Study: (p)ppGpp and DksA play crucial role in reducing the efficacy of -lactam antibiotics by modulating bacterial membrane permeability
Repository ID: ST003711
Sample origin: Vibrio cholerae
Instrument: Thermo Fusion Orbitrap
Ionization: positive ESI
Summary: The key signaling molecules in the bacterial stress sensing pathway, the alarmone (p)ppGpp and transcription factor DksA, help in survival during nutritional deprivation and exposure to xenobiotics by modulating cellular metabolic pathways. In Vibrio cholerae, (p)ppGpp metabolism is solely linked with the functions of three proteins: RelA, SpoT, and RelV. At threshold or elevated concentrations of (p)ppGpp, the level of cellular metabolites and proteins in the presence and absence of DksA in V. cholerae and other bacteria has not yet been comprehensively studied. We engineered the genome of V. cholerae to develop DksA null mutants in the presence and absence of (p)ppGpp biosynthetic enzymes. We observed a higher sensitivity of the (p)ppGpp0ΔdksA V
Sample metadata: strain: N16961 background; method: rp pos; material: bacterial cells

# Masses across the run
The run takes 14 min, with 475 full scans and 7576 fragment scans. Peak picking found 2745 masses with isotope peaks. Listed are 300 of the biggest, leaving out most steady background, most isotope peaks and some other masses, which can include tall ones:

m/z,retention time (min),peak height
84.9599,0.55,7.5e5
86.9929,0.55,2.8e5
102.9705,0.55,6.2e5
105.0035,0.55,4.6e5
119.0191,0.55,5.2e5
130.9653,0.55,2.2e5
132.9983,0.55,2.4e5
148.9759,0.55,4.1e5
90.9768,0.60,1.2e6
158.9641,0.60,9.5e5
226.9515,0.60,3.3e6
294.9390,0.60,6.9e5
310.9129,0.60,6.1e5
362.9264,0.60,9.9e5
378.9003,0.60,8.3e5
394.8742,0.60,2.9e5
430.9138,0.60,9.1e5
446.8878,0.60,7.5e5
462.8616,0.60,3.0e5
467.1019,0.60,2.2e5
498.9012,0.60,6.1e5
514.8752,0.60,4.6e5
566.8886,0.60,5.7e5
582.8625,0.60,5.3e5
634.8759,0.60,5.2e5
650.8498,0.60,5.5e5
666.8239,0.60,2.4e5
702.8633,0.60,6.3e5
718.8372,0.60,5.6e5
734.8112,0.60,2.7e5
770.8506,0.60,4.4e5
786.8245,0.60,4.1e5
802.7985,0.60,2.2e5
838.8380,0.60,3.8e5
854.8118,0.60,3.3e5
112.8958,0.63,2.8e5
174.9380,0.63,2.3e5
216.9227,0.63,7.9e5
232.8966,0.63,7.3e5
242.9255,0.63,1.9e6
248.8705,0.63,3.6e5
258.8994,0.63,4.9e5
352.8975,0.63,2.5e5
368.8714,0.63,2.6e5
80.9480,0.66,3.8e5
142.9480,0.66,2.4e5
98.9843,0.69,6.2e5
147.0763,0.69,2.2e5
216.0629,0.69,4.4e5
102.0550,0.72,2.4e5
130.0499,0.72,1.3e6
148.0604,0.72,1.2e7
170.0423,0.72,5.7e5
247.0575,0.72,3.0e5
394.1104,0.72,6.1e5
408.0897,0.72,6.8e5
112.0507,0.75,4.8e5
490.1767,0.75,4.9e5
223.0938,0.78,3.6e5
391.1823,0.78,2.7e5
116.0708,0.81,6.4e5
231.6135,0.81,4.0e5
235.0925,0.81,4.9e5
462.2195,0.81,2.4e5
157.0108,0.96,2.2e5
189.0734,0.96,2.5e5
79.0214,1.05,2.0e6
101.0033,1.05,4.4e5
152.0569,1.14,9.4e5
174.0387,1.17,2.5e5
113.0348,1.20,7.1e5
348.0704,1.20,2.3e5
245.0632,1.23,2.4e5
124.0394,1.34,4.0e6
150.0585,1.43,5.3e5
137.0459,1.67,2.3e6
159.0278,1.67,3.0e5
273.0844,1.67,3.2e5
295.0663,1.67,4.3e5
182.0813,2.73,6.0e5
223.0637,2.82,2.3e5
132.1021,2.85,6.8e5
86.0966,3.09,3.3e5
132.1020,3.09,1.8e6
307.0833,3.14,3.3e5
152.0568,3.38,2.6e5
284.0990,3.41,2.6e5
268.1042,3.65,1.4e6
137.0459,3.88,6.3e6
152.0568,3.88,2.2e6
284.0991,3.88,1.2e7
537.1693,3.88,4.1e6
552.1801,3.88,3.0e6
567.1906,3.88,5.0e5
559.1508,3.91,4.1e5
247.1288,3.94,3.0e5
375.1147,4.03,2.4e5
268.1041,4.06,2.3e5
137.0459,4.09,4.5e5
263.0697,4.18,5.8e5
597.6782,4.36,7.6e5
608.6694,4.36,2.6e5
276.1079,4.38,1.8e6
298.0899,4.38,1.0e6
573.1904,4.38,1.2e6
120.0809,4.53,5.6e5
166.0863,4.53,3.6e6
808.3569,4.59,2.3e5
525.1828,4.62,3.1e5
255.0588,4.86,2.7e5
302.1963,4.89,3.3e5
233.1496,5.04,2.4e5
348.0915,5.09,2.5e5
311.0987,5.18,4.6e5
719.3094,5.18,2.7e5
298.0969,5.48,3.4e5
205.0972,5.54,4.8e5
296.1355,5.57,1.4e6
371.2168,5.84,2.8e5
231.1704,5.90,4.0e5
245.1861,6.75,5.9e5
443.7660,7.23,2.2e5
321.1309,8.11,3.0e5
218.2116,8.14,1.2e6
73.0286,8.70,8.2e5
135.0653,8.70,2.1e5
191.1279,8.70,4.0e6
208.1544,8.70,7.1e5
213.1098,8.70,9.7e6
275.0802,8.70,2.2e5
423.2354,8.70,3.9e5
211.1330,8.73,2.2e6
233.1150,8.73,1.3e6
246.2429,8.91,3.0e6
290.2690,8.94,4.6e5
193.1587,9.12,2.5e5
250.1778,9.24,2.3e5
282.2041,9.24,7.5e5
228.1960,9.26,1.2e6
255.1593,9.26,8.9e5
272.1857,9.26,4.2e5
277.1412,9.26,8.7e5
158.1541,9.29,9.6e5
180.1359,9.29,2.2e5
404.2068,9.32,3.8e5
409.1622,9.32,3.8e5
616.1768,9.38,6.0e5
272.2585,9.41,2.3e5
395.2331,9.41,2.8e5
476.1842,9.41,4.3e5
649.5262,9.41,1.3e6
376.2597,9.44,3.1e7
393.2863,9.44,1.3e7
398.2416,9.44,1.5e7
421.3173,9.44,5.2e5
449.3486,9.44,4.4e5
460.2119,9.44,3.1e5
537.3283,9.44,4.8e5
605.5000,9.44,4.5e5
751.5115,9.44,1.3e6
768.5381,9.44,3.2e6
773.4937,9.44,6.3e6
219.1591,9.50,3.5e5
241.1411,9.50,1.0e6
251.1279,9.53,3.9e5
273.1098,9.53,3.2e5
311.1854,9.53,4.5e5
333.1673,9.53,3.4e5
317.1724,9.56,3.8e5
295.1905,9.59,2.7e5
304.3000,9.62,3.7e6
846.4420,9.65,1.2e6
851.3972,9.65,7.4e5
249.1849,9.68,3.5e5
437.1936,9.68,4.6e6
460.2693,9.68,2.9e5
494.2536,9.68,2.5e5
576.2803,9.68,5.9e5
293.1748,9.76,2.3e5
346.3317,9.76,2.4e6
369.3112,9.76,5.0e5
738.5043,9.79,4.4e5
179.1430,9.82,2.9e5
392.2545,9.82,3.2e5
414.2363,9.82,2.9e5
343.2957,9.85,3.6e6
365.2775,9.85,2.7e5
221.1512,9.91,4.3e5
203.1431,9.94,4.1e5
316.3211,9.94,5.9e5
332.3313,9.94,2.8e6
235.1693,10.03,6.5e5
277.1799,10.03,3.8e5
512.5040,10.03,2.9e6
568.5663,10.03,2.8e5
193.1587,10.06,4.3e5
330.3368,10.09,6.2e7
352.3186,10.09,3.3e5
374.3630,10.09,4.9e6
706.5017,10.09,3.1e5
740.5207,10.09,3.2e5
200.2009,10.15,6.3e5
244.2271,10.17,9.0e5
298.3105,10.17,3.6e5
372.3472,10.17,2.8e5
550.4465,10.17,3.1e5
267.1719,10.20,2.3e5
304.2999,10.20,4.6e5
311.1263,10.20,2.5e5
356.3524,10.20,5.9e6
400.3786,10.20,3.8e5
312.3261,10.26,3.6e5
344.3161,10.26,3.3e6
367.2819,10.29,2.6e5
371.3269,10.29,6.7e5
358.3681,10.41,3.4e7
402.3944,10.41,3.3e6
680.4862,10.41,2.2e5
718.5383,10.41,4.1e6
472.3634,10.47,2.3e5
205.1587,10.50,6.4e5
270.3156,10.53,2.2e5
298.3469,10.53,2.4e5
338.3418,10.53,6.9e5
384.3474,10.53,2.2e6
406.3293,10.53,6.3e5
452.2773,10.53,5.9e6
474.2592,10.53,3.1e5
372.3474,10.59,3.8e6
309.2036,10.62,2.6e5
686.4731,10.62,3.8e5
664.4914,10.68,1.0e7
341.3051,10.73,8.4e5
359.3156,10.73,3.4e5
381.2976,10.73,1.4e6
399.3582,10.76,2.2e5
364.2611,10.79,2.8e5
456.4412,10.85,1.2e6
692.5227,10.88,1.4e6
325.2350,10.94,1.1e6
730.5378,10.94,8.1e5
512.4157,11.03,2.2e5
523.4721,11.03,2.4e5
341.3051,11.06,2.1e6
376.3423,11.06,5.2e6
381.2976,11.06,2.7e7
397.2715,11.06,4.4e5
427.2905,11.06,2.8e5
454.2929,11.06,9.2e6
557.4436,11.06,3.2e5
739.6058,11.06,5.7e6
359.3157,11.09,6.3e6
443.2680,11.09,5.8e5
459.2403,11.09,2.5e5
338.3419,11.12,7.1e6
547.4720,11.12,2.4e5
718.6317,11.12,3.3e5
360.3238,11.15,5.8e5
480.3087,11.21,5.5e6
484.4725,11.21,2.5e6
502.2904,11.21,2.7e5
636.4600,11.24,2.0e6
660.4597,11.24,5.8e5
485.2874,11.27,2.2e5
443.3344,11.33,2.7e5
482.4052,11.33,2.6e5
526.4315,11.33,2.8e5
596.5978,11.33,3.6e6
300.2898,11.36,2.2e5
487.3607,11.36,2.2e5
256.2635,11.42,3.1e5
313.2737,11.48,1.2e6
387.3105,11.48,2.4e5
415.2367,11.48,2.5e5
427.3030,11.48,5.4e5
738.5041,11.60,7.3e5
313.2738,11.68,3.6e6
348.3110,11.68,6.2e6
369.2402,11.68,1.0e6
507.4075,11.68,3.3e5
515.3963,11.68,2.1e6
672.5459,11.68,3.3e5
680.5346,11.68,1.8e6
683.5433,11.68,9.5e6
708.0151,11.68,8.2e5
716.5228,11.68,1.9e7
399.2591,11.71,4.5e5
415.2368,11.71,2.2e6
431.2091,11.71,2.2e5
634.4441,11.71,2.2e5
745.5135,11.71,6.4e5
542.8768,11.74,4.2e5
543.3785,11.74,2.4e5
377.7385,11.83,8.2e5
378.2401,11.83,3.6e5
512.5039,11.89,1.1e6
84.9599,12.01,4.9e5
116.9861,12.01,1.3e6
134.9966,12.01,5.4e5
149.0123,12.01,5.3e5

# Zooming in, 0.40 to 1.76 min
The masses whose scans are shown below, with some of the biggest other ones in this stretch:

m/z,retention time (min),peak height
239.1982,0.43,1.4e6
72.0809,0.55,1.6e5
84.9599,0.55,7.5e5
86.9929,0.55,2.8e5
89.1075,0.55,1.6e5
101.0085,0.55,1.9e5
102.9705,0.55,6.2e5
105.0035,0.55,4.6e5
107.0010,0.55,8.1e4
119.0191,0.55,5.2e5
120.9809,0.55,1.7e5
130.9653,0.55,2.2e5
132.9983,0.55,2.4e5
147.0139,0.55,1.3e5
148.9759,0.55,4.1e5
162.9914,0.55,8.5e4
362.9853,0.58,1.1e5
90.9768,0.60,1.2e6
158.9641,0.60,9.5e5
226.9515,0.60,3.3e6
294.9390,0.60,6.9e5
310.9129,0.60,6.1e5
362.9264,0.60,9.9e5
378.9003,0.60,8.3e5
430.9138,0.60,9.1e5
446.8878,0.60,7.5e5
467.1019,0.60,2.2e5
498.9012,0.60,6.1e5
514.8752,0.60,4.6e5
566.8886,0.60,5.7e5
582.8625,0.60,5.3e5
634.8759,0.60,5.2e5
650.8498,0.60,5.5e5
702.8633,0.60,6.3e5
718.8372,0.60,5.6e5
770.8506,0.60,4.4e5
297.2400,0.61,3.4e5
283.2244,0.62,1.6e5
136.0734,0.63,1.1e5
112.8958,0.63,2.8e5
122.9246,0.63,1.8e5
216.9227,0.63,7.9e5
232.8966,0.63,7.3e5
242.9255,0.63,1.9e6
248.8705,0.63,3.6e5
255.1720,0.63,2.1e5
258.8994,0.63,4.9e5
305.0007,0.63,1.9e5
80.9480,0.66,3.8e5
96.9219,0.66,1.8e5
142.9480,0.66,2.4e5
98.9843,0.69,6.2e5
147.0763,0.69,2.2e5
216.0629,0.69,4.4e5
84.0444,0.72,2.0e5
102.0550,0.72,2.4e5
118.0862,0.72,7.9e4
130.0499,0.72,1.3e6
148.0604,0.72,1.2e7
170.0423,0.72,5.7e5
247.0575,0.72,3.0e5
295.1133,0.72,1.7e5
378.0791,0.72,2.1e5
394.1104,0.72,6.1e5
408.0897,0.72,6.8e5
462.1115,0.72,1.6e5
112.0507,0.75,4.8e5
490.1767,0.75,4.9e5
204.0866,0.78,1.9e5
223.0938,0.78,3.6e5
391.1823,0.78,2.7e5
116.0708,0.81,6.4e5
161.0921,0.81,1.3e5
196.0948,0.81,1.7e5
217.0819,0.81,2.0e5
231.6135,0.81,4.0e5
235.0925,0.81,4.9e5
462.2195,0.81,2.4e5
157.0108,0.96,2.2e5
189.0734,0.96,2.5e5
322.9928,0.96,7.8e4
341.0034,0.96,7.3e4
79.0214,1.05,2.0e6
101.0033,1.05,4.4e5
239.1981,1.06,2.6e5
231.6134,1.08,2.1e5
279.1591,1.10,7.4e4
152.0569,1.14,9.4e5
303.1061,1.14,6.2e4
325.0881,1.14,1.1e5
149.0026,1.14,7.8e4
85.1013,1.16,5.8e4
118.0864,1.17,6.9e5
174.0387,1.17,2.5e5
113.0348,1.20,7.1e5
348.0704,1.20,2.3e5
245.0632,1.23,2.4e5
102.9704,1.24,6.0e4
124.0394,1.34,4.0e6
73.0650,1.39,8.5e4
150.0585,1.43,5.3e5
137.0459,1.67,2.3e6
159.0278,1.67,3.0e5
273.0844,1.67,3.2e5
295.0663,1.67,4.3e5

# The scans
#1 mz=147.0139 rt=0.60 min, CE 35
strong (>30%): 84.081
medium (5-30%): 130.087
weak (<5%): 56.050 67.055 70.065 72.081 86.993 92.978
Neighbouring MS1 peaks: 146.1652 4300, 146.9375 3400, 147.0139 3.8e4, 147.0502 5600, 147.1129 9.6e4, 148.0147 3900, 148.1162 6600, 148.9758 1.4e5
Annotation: No formula scored well. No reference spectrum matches. The spectrum may be mixed.

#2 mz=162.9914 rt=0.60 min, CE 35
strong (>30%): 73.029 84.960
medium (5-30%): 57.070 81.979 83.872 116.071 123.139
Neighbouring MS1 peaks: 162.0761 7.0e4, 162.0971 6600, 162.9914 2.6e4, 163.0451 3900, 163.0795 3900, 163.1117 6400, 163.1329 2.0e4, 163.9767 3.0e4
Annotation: No formula scored well. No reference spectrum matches. The spectrum may be mixed.

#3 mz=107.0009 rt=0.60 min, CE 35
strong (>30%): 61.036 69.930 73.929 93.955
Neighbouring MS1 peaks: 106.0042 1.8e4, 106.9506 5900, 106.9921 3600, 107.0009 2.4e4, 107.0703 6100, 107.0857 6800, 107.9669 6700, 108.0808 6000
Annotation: Reads as inorganic or metal-containing ion. Confidence 0.65. The spectrum may be mixed.

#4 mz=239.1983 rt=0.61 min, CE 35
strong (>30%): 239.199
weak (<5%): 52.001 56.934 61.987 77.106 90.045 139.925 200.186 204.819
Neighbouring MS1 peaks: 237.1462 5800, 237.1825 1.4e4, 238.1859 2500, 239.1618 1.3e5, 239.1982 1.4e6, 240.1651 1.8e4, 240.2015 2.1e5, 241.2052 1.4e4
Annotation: Tentative composition C13H28NaO2+. Another ion of the same compound would help confirm this.

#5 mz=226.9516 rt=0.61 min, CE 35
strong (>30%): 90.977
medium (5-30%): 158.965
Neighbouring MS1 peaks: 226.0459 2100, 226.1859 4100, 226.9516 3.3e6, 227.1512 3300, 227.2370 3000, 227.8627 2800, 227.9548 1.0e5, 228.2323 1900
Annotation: Reads as salt cluster ion. Confidence 0.97.

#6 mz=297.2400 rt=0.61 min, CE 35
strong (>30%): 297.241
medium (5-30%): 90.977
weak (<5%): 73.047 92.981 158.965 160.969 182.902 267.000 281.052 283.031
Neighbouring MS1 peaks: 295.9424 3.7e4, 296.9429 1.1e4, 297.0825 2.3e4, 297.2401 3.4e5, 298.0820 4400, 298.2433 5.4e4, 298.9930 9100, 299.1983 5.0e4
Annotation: Reads as siloxane background ion. This scan alone may not settle the call. Confidence 0.93.

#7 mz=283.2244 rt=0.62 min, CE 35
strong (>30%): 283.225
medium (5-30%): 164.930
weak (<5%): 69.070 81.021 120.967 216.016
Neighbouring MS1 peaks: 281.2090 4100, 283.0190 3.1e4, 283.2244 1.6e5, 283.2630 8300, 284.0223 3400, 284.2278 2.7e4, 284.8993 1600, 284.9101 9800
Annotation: Ion formula C15H32NaO3+; adduct and structure open. Another ion of the same compound would help confirm this.

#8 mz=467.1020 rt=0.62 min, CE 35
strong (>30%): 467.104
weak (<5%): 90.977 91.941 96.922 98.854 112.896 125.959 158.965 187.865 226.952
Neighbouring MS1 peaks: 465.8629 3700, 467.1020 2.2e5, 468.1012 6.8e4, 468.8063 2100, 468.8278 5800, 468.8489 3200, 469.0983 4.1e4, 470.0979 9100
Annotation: Reads as inorganic or metal-containing ion. Confidence 0.65.

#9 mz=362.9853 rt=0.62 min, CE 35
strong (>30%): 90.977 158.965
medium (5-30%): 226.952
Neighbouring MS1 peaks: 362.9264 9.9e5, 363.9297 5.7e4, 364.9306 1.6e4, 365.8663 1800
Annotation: Reads as inorganic or metal-containing ion. Confidence 0.80. The spectrum may be mixed.

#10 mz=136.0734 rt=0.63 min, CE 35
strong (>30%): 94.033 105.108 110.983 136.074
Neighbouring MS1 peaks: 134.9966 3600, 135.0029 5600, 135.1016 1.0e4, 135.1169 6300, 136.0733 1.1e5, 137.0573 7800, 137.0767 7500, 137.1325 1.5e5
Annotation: Ion formula C6H11NNaO+; adduct and structure open. Another ion of the same compound would help confirm this. Much of the strong signal is not assigned to this ion.

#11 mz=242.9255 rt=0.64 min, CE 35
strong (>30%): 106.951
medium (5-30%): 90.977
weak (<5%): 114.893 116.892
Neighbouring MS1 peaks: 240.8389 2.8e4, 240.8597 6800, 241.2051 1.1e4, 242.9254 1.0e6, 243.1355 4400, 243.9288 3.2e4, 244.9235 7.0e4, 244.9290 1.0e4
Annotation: Reads as inorganic or metal-containing ion. Confidence 0.80.

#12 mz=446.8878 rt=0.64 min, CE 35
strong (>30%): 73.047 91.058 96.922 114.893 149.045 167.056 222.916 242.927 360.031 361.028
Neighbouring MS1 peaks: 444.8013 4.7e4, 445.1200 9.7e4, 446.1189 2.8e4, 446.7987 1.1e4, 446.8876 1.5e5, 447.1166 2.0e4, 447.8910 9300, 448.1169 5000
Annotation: Reads as inorganic or metal-containing ion. This scan alone may not settle the call. Confidence 0.78.

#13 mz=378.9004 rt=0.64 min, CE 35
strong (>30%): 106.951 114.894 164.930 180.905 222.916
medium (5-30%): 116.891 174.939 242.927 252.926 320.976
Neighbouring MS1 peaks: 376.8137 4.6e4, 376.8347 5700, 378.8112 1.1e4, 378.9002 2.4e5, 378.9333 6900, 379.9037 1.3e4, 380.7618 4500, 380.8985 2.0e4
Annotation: Reads as inorganic or metal-containing ion. Confidence 0.80.

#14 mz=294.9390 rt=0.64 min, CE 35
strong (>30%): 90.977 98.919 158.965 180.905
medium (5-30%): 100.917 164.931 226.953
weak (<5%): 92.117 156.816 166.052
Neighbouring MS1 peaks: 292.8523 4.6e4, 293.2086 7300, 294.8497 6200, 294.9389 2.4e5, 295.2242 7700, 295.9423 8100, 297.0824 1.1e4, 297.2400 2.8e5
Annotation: Reads as salt cluster ion. Confidence 0.80.

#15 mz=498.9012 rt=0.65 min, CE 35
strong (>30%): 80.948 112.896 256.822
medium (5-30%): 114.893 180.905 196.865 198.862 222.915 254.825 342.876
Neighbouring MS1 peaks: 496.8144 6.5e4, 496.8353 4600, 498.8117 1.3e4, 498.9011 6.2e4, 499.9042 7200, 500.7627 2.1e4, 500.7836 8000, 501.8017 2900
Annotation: Reads as salt cluster ion. Confidence 0.80.

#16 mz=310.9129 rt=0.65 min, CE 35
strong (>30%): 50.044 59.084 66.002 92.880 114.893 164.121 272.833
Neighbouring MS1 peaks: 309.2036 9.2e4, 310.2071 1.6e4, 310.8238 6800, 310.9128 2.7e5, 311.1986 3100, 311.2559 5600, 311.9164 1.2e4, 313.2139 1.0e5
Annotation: Reads as inorganic or metal-containing ion. This scan alone may not settle the call. Confidence 0.78.

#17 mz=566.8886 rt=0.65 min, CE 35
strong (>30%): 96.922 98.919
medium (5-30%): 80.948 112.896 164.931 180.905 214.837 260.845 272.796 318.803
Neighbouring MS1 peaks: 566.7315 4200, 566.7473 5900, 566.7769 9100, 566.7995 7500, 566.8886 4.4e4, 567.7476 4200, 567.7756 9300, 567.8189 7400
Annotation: Reads as salt cluster ion. Confidence 0.80.

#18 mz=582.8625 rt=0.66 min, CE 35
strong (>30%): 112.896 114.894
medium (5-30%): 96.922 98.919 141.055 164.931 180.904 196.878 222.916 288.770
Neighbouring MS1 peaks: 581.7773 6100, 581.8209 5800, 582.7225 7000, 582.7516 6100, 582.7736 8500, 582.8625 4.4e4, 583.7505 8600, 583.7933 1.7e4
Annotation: Reads as inorganic or metal-containing ion. Confidence 0.80.

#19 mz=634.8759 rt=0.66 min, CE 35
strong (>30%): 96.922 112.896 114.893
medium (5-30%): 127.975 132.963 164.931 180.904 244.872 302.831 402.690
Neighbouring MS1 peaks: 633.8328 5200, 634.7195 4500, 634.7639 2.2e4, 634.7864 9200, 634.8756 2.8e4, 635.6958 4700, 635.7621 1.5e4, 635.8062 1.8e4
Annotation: Reads as salt cluster ion. Confidence 0.80. The spectrum may be mixed.

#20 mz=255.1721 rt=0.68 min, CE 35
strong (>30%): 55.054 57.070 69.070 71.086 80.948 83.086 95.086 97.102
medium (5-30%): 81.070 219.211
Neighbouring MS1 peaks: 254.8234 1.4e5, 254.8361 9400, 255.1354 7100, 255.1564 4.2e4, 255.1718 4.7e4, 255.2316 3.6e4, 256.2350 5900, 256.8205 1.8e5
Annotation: Likely formula C13H28O2 ([M+K]+, ion C13H28KO2+). Another ion of the same compound would help confirm this. Confidence 0.90.
Annotated peaks:
  97.102: C7H13+
  95.086: C7H11+
  83.086: C6H11+
  81.070: C6H9+
  71.086: C5H11+
  69.070: C5H9+
  57.070: C4H9+
  55.054: C4H7+

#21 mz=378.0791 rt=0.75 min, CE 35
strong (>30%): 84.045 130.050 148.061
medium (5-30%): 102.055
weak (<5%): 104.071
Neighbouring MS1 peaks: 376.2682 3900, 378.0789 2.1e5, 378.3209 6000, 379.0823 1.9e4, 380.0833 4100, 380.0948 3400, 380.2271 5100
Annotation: By mass alone: 148.061 C5H10NO4+, 130.050 C5H8NO3+, 102.055 C4H8NO2+, 84.045 C4H6NO+. Candidate ion formulas, none certain: C15H17NNaO9+ 0.43; C21H16NO4S+ 0.09. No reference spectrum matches.

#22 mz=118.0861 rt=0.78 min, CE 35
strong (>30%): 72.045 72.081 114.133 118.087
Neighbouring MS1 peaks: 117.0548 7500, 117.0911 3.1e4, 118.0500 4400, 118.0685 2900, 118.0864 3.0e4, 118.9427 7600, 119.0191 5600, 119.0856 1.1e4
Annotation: Ion formula C5H12NO2+; adduct and structure open. Confidence 1.00.
Annotated peaks:
  118.087: C5H12NO2+ (precursor)
  72.081: C4H10N+ (CH2O2 lost)
  72.045: C3H6NO+ (C2H6O lost)

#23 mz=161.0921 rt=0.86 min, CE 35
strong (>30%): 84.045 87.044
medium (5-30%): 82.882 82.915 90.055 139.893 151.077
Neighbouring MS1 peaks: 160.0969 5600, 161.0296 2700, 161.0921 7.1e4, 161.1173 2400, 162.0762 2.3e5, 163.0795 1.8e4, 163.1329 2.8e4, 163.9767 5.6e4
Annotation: Ion formula C6H13N2O3+; adduct and structure open. Confidence 0.99.
Annotated peaks:
  90.055: C3H8NO2+ (C3H5NO lost)
  87.044: C4H7O2+ (C2H6N2O lost)
  84.045: C4H6NO+ (C2H7NO2 lost)

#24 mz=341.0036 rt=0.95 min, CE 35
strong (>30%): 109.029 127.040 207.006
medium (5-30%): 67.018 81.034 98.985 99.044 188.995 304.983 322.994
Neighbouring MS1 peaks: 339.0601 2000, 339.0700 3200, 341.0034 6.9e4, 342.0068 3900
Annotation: Likely formula C6H14O12P2 ([M+H]+, ion C6H15O12P2+). Confidence 0.98. Class: Organooxygen compounds.
Candidates for C6H14O12P2 [M+H]+, with the chance of each:
  1,6-di-O-phosphono-fructose, O=C(COP(=O)(O)O)C(O)C(O)C(O)COP(=O)(O)O, p=0.16
  Fosfructose, O=P(O)(O)OCC1OC(O)(COP(=O)(O)O)C(O)C1O, p=0.14
  1D-Myo-inositol 1,3-bisphosphate, O=P(O)(O)OC1C(O)C(O)C(O)C(OP(=O)(O)O)C1O, p=0.09
  Glucose-1,6-diphosphate, O=P(O)(O)OCC1OC(OP(=O)(O)O)C(O)C(O)C1O, p=0.07
  O=P(O)(O)OCC1OC(O)C(OP(=O)(O)O)C(O)C1O (in silico), p=0.04
  something else, p=0.50
Annotated peaks:
  322.994: C6H13O11P2+ (H2O lost)
  304.983: C6H11O10P2+ (2 H2O lost)
  127.040: C6H7O3+
  109.029: C6H5O2+
  99.044: C5H7O2+
  98.985: H4O4P+
  81.034: C5H5O+
  67.018: C4H3O+

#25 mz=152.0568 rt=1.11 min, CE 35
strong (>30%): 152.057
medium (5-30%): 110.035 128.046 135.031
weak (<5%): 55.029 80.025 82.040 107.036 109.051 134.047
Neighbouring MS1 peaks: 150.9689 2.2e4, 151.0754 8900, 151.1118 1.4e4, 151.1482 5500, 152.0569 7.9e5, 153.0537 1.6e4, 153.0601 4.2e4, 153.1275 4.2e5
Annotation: guanine, C5H5N5O, [M+H]+, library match (level 2). SMILES Nc1nc2nc[nH]c2c(=O)[nH]1 A positional isomer or stereoisomer could give the same spectrum.
Annotated peaks:
  152.057: C5H6N5O+ (precursor)
  135.031: C5H3N4O+ (NH3 lost)
  134.047: C5H4N5+ (H2O lost)
  110.035: C4H4N3O+ (CH2N2 lost)
  109.051: C4H5N4+ (HNCO lost)

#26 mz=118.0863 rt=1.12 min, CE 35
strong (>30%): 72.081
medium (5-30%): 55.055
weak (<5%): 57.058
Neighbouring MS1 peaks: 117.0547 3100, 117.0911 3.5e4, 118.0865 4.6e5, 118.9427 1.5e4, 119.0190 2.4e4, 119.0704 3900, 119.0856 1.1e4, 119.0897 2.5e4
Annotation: Ion formula C5H12NO2+; adduct and structure open. Confidence 1.00.
Annotated peaks:
  72.081: C4H10N+ (CH2O2 lost)
  55.055: C4H7+ (CH5NO2 lost)

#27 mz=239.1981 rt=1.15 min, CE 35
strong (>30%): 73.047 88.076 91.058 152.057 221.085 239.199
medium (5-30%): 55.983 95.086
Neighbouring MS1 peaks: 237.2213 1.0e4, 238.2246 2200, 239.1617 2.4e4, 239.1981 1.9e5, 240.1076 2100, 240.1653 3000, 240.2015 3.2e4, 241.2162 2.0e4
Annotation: Reads as siloxane background ion. Confidence 0.95.

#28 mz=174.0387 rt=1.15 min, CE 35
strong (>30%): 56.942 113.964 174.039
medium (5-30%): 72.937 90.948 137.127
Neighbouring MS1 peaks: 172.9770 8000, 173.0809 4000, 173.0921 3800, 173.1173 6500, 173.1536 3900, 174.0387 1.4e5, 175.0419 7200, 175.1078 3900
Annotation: Elutes with scan 25, and the two masses fit one molecule, C5H5N5O, as [M+H]+ there and [M+Na]+ here. Going by this scan only: Reads as inorganic or metal-containing ion. This scan alone may not settle the call. Confidence 0.78.

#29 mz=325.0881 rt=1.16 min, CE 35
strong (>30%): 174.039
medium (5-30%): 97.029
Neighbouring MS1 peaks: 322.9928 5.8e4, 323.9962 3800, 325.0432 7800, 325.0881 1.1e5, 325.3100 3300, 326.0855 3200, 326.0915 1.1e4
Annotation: Comes out with scan 25, and the two masses fit one molecule, C5H5N5O, as [M+H]+ there and [2M+Na]+ here. Likely guanine, Nc1nc(O)c2[nH]cnc2n1 (C5H5N5O, [2M+Na]+). Another ion of the same compound would help confirm this. Confidence 0.86.
Annotated peaks:
  174.039: C5H5N5NaO+

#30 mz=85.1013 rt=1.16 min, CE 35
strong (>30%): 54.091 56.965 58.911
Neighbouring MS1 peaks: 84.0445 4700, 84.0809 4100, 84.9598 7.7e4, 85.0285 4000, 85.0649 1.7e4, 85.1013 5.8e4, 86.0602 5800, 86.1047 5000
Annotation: Tentative composition C6H13+. This scan alone may not settle the call. Much of the strong signal is not assigned to this ion. The spectrum may be mixed.

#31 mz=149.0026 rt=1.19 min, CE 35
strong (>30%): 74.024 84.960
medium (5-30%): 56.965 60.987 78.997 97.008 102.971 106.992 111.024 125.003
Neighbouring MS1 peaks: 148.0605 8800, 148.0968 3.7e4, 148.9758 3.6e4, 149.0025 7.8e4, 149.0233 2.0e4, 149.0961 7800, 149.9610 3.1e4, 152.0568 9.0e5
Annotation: Reads as calcium adduct ion (CaC5H5N2O+). This scan alone may not settle the call. Confidence 0.69. The spectrum may be mixed.

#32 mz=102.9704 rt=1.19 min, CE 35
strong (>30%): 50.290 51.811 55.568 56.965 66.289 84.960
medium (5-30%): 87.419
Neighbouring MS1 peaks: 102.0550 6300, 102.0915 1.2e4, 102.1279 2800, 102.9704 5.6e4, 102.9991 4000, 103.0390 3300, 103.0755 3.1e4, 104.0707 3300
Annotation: Reads as inorganic or metal-containing ion. Confidence 0.80.

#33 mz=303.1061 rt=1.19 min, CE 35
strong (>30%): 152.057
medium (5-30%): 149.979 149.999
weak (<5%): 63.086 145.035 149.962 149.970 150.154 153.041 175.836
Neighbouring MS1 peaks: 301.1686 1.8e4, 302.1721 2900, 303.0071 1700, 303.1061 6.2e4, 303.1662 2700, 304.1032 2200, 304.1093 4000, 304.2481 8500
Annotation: Appears at about the same time as scan 25, and together they fit one molecule, C5H5N5O, as [M+H]+ there and [2M+H]+ here. Likely guanine, Nc1nc(O)c2[nH]cnc2n1 (C5H5N5O, [2M+H]+). Another ion of the same compound would help confirm this. Confidence 0.86.
Annotated peaks:
  152.057: C5H6N5O+

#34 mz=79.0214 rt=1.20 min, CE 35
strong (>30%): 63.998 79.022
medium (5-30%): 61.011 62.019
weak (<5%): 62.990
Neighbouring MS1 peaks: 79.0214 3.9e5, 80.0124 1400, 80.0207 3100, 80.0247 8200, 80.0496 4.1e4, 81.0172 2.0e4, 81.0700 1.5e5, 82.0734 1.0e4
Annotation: Dimethyl sulfoxide, C[S+](C)[O-]; C2H6OS, [M+H]+. No standard was run. Confidence 0.90.
Candidates for C2H6OS [M+H]+, with the chance of each:
  Dimethyl sulfoxide, C[S+](C)[O-], p=0.90
  something else, p=0.10
Annotated peaks:
  79.022: C2H7OS+ (precursor)
  62.990: CH3OS+ (CH4 lost)
  61.011: C2H5S+ (H2O lost)

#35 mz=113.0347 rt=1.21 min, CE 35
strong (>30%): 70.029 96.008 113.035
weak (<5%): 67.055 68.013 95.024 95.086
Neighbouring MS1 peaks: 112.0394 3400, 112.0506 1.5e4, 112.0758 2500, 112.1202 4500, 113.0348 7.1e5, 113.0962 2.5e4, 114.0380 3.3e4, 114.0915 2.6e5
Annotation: [M+H]+ of C4H4N2O2; probably Uracil, O=c1cc[nH]c(=O)[nH]1 or a near isomer. Confidence 0.81.
Candidates for C4H4N2O2 [M+H]+, with the chance of each:
  Uracil, O=c1cc[nH]c(=O)[nH]1, p=0.47
  something else, p=0.53
Annotated peaks:
  113.035: C4H5N2O2+ (precursor)
  96.008: C4H2NO2+ (NH3 lost)
  95.024: C4H3N2O+ (H2O lost)
  70.029: C3H4NO+ (HNCO lost)
  68.013: C3H2NO+ (CH3NO lost)

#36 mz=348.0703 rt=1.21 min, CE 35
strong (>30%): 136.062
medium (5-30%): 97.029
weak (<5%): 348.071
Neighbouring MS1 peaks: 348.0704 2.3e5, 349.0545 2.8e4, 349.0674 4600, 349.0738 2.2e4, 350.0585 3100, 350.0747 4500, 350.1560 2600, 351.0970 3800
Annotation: [M+H]+ of C10H14N5O7P; probably adenosine 5'-monophosphate, Nc1ncnc2c1ncn2C1OC(COP(=O)(O)O)C(O)C1O or a near isomer. Confidence 0.81.
Candidates for C10H14N5O7P [M+H]+, with the chance of each:
  adenosine 5'-monophosphate, Nc1ncnc2c1ncn2C1OC(COP(=O)(O)O)C(O)C1O, p=0.47
  2'-Adenylic acid, Nc1ncnc2c1ncn2C1OC(CO)C(O)C1OP(=O)(O)O, p=0.10
  3'-AMP, Nc1ncnc2c1ncn2C1OC(CO)C(OP(=O)(O)O)C1O, p=0.04
  something else, p=0.39
Annotated peaks:
  348.071: C10H15N5O7P+ (precursor)
  136.062: C5H6N5+
  97.029: C5H5O2+

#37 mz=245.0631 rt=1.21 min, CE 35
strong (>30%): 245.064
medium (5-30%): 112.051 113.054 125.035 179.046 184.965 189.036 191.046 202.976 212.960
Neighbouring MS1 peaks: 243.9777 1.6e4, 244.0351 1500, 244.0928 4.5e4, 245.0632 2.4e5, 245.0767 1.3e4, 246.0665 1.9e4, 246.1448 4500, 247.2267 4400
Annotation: By mass alone: 125.035 C5H5N2O2+, 112.051 C4H6N3O+. No formula scored well. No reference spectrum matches.

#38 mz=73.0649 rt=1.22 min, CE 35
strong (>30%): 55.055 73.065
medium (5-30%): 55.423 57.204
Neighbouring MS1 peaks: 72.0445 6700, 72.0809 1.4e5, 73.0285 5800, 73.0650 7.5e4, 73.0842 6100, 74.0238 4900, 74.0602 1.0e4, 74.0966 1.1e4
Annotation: Likely formula C4H8O ([M+H]+, ion C4H9O+). This scan alone may not settle the call. Confidence 0.90.
Candidates for C4H8O [M+H]+, with the chance of each:
  Butanone, CCC(C)=O, p=0.28
  2-methylpropanal, CC(C)C=O, p=0.12
  Tetrahydrofuran, C1CCOC1, p=0.06
  3-Buten-1-ol, C=CCCO, p=0.05
  Cyclobutanol, OC1CCC1, p=0.03
  something else, p=0.46
Annotated peaks:
  73.065: C4H9O+ (precursor)
  55.055: C4H7+ (H2O lost)

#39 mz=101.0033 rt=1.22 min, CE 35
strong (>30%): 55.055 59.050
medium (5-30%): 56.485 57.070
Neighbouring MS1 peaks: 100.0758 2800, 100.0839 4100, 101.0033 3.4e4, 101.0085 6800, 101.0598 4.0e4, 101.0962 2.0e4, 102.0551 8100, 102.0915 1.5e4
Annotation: Comes out with scan 34, and the two masses fit one molecule, C2H6OS, as [M+H]+ there and [M+Na]+ here. So this ion is probably C2H6NaOS+.

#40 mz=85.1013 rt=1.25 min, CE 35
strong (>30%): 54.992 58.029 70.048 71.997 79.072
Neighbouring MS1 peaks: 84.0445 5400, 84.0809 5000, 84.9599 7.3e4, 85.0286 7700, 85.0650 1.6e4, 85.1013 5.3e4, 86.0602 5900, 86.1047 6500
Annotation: Tentative composition C6H13+. Much of the strong signal is not assigned to this ion. The spectrum may be mixed.

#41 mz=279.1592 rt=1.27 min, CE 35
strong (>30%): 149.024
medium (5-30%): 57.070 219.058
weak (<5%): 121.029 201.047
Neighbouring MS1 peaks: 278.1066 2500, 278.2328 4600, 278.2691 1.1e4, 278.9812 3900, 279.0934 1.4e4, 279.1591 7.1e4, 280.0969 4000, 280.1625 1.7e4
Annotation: [M+H]+ of C16H22O4; probably Dibutyl phthalate, CCCCOC(=O)c1ccccc1C(=O)OCCCC or a near isomer. Confidence 0.82.
Annotated peaks:
  149.024: C8H5O3+
  121.029: C7H5O2+
  57.070: C4H9+

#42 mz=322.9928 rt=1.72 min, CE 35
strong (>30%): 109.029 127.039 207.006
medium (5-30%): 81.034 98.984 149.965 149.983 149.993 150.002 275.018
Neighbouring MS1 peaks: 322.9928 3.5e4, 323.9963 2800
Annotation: This mass peaks at the same time as that of scan 24, and together they fit one molecule, C6H14O12P2, as [M+H]+ there and [M+H-H2O]+ here. So this ion is probably C6H13O11P2+.
Annotated peaks:
  127.039: C6H7O3+
  109.029: C6H5O2+
  98.984: H4O4P+
  81.034: C5H5O+

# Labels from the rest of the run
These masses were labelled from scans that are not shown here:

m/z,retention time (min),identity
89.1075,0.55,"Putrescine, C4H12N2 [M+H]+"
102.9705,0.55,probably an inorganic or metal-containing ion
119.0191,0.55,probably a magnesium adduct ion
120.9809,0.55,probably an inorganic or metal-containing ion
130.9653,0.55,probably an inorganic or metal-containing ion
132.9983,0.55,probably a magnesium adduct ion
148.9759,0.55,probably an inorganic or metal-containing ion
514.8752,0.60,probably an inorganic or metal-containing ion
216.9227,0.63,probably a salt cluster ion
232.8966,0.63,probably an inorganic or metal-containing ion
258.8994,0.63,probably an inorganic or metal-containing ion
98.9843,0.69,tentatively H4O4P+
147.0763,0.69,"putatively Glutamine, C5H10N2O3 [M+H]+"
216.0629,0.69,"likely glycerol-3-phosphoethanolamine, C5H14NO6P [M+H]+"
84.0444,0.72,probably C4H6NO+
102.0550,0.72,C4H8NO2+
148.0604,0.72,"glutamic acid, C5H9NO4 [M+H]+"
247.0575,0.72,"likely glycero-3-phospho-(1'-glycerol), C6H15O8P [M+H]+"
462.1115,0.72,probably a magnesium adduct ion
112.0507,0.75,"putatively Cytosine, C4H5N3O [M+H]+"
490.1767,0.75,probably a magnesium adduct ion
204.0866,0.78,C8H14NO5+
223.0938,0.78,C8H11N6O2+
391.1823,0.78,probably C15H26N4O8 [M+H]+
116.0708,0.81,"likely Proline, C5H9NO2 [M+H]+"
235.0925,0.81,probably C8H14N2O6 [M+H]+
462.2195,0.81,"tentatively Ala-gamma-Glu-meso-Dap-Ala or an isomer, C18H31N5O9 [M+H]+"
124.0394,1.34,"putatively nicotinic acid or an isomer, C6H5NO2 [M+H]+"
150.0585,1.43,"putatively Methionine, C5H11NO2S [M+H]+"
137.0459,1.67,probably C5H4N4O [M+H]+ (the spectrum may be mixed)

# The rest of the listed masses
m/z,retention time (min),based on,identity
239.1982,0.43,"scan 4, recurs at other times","tentatively C13H28NaO2+ (perhaps background, or a peak's tail)"
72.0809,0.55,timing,probably [M+H-NH3]+ of the molecule that gives 89.1075 (Putrescine)
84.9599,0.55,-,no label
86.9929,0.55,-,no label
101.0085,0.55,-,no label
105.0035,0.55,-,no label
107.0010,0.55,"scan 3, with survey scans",probably an isotope peak of 105.0035
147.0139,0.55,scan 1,no label
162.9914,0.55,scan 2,no label
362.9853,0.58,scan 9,probably an inorganic or metal-containing ion
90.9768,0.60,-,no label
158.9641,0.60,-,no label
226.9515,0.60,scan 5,probably a salt cluster ion
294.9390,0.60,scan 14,probably a salt cluster ion
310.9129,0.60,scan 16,probably an inorganic or metal-containing ion
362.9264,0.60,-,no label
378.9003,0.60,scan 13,probably an inorganic or metal-containing ion
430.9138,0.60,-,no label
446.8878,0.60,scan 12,probably an inorganic or metal-containing ion
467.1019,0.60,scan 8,probably an inorganic or metal-containing ion
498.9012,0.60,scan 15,probably a salt cluster ion
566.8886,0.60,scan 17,probably a salt cluster ion
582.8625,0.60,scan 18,probably an inorganic or metal-containing ion
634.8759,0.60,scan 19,probably a salt cluster ion
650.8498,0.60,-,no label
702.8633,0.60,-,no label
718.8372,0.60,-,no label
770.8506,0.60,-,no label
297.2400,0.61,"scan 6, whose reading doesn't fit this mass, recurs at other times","no label (perhaps background, or a peak's tail)"
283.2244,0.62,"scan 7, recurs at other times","probably C15H32NaO3+ (perhaps background, or a peak's tail)"
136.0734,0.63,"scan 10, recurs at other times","probably C6H11NNaO+ (the spectrum may be mixed) (perhaps background, or a peak's tail)"
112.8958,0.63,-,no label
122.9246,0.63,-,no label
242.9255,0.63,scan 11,probably an inorganic or metal-containing ion
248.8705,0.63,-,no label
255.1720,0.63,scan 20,probably C13H28O2 [M+K]+
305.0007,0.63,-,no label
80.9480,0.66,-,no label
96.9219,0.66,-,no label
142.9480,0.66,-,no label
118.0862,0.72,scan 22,C5H12NO2+
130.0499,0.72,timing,probably [M+H-H2O]+ of the molecule that gives 148.0604 (glutamic acid)
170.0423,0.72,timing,probably [M+Na]+ of the molecule that gives 148.0604 (glutamic acid)
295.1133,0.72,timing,probably [2M+H]+ of the molecule that gives 148.0604 (glutamic acid)
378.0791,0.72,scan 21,no label
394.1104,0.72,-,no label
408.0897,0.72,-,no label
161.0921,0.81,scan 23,C6H13N2O3+
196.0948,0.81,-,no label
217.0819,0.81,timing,probably [M+H-H2O]+ of the molecule that gives 235.0925 (C8H14N2O6)
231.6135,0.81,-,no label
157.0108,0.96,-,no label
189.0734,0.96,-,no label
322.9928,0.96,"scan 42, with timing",probably [M+H-H2O]+ of the molecule that gives 341.0034 (C6H14O12P2)
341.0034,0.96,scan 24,probably C6H14O12P2 [M+H]+
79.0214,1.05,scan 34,"Dimethyl sulfoxide, C2H6OS [M+H]+, usually a lab contaminant"
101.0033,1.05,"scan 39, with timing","probably [M+Na]+ of the molecule that gives 79.0214 (Dimethyl sulfoxide), usually a lab contaminant"
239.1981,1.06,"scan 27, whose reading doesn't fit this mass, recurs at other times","no label (perhaps background, or a peak's tail)"
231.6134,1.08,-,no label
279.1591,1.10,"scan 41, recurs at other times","likely Dibutyl phthalate or an isomer, C16H22O4 [M+H]+, usually a lab contaminant (perhaps background, or a peak's tail)"
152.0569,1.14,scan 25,"putatively guanine, C5H5N5O [M+H]+"
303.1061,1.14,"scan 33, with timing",probably [2M+H]+ of the molecule that gives 152.0569 (putatively guanine)
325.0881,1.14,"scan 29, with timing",probably [2M+Na]+ of the molecule that gives 152.0569 (putatively guanine)
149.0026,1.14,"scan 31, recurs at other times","probably a calcium adduct ion (perhaps background, or a peak's tail)"
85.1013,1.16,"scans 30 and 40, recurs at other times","tentatively C6H13+ (the spectrum may be mixed) (perhaps background, or a peak's tail)"
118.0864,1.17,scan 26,C5H12NO2+
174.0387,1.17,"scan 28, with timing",probably [M+Na]+ of the molecule that gives 152.0569 (putatively guanine)
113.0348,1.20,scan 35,"likely Uracil or an isomer, C4H4N2O2 [M+H]+"
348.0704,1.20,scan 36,"likely adenosine 5'-monophosphate or an isomer, C10H14N5O7P [M+H]+"
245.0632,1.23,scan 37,no label
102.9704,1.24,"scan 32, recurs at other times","probably an inorganic or metal-containing ion (perhaps background, or a peak's tail)"
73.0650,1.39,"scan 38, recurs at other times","probably C4H8O [M+H]+ (perhaps background, or a peak's tail)"
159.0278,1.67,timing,probably [M+Na]+ of the molecule that gives 137.0459 (C5H4N4O)
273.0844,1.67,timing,probably [2M+H]+ of the molecule that gives 137.0459 (C5H4N4O)
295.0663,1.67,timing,probably [2M+Na]+ of the molecule that gives 137.0459 (C5H4N4O)

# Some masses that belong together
- At 0.55 min, 2 masses probably come from one molecule, Putrescine (C4H12N2): 89.1075 [M+H]+ and 72.0809 [M+H-NH3]+.
- At 0.72 min, 4 masses probably come from one molecule, glutamic acid (C5H9NO4): 148.0604 [M+H]+, 170.0423 [M+Na]+, 130.0499 [M+H-H2O]+ and 295.1133 [2M+H]+.
- At 0.81 min, 2 masses probably come from one molecule, C8H14N2O6: 235.0925 [M+H]+ and 217.0819 [M+H-H2O]+.
- At 0.96 min, 2 masses probably come from one molecule, C6H14O12P2: 341.0034 [M+H]+ and 322.9928 [M+H-H2O]+.
- At 1.05 min, 2 masses probably come from one molecule, Dimethyl sulfoxide (C2H6OS), usually a lab contaminant: 79.0214 [M+H]+ and 101.0033 [M+Na]+.
- At 1.14 min, 4 masses probably come from one molecule, putatively guanine (C5H5N5O): 152.0569 [M+H]+, 174.0387 [M+Na]+, 303.1061 [2M+H]+ and 325.0881 [2M+Na]+.
- At 1.67 min, 4 masses probably come from one molecule, C5H4N4O: 137.0459 [M+H]+, 159.0278 [M+Na]+, 273.0844 [2M+H]+ and 295.0663 [2M+Na]+.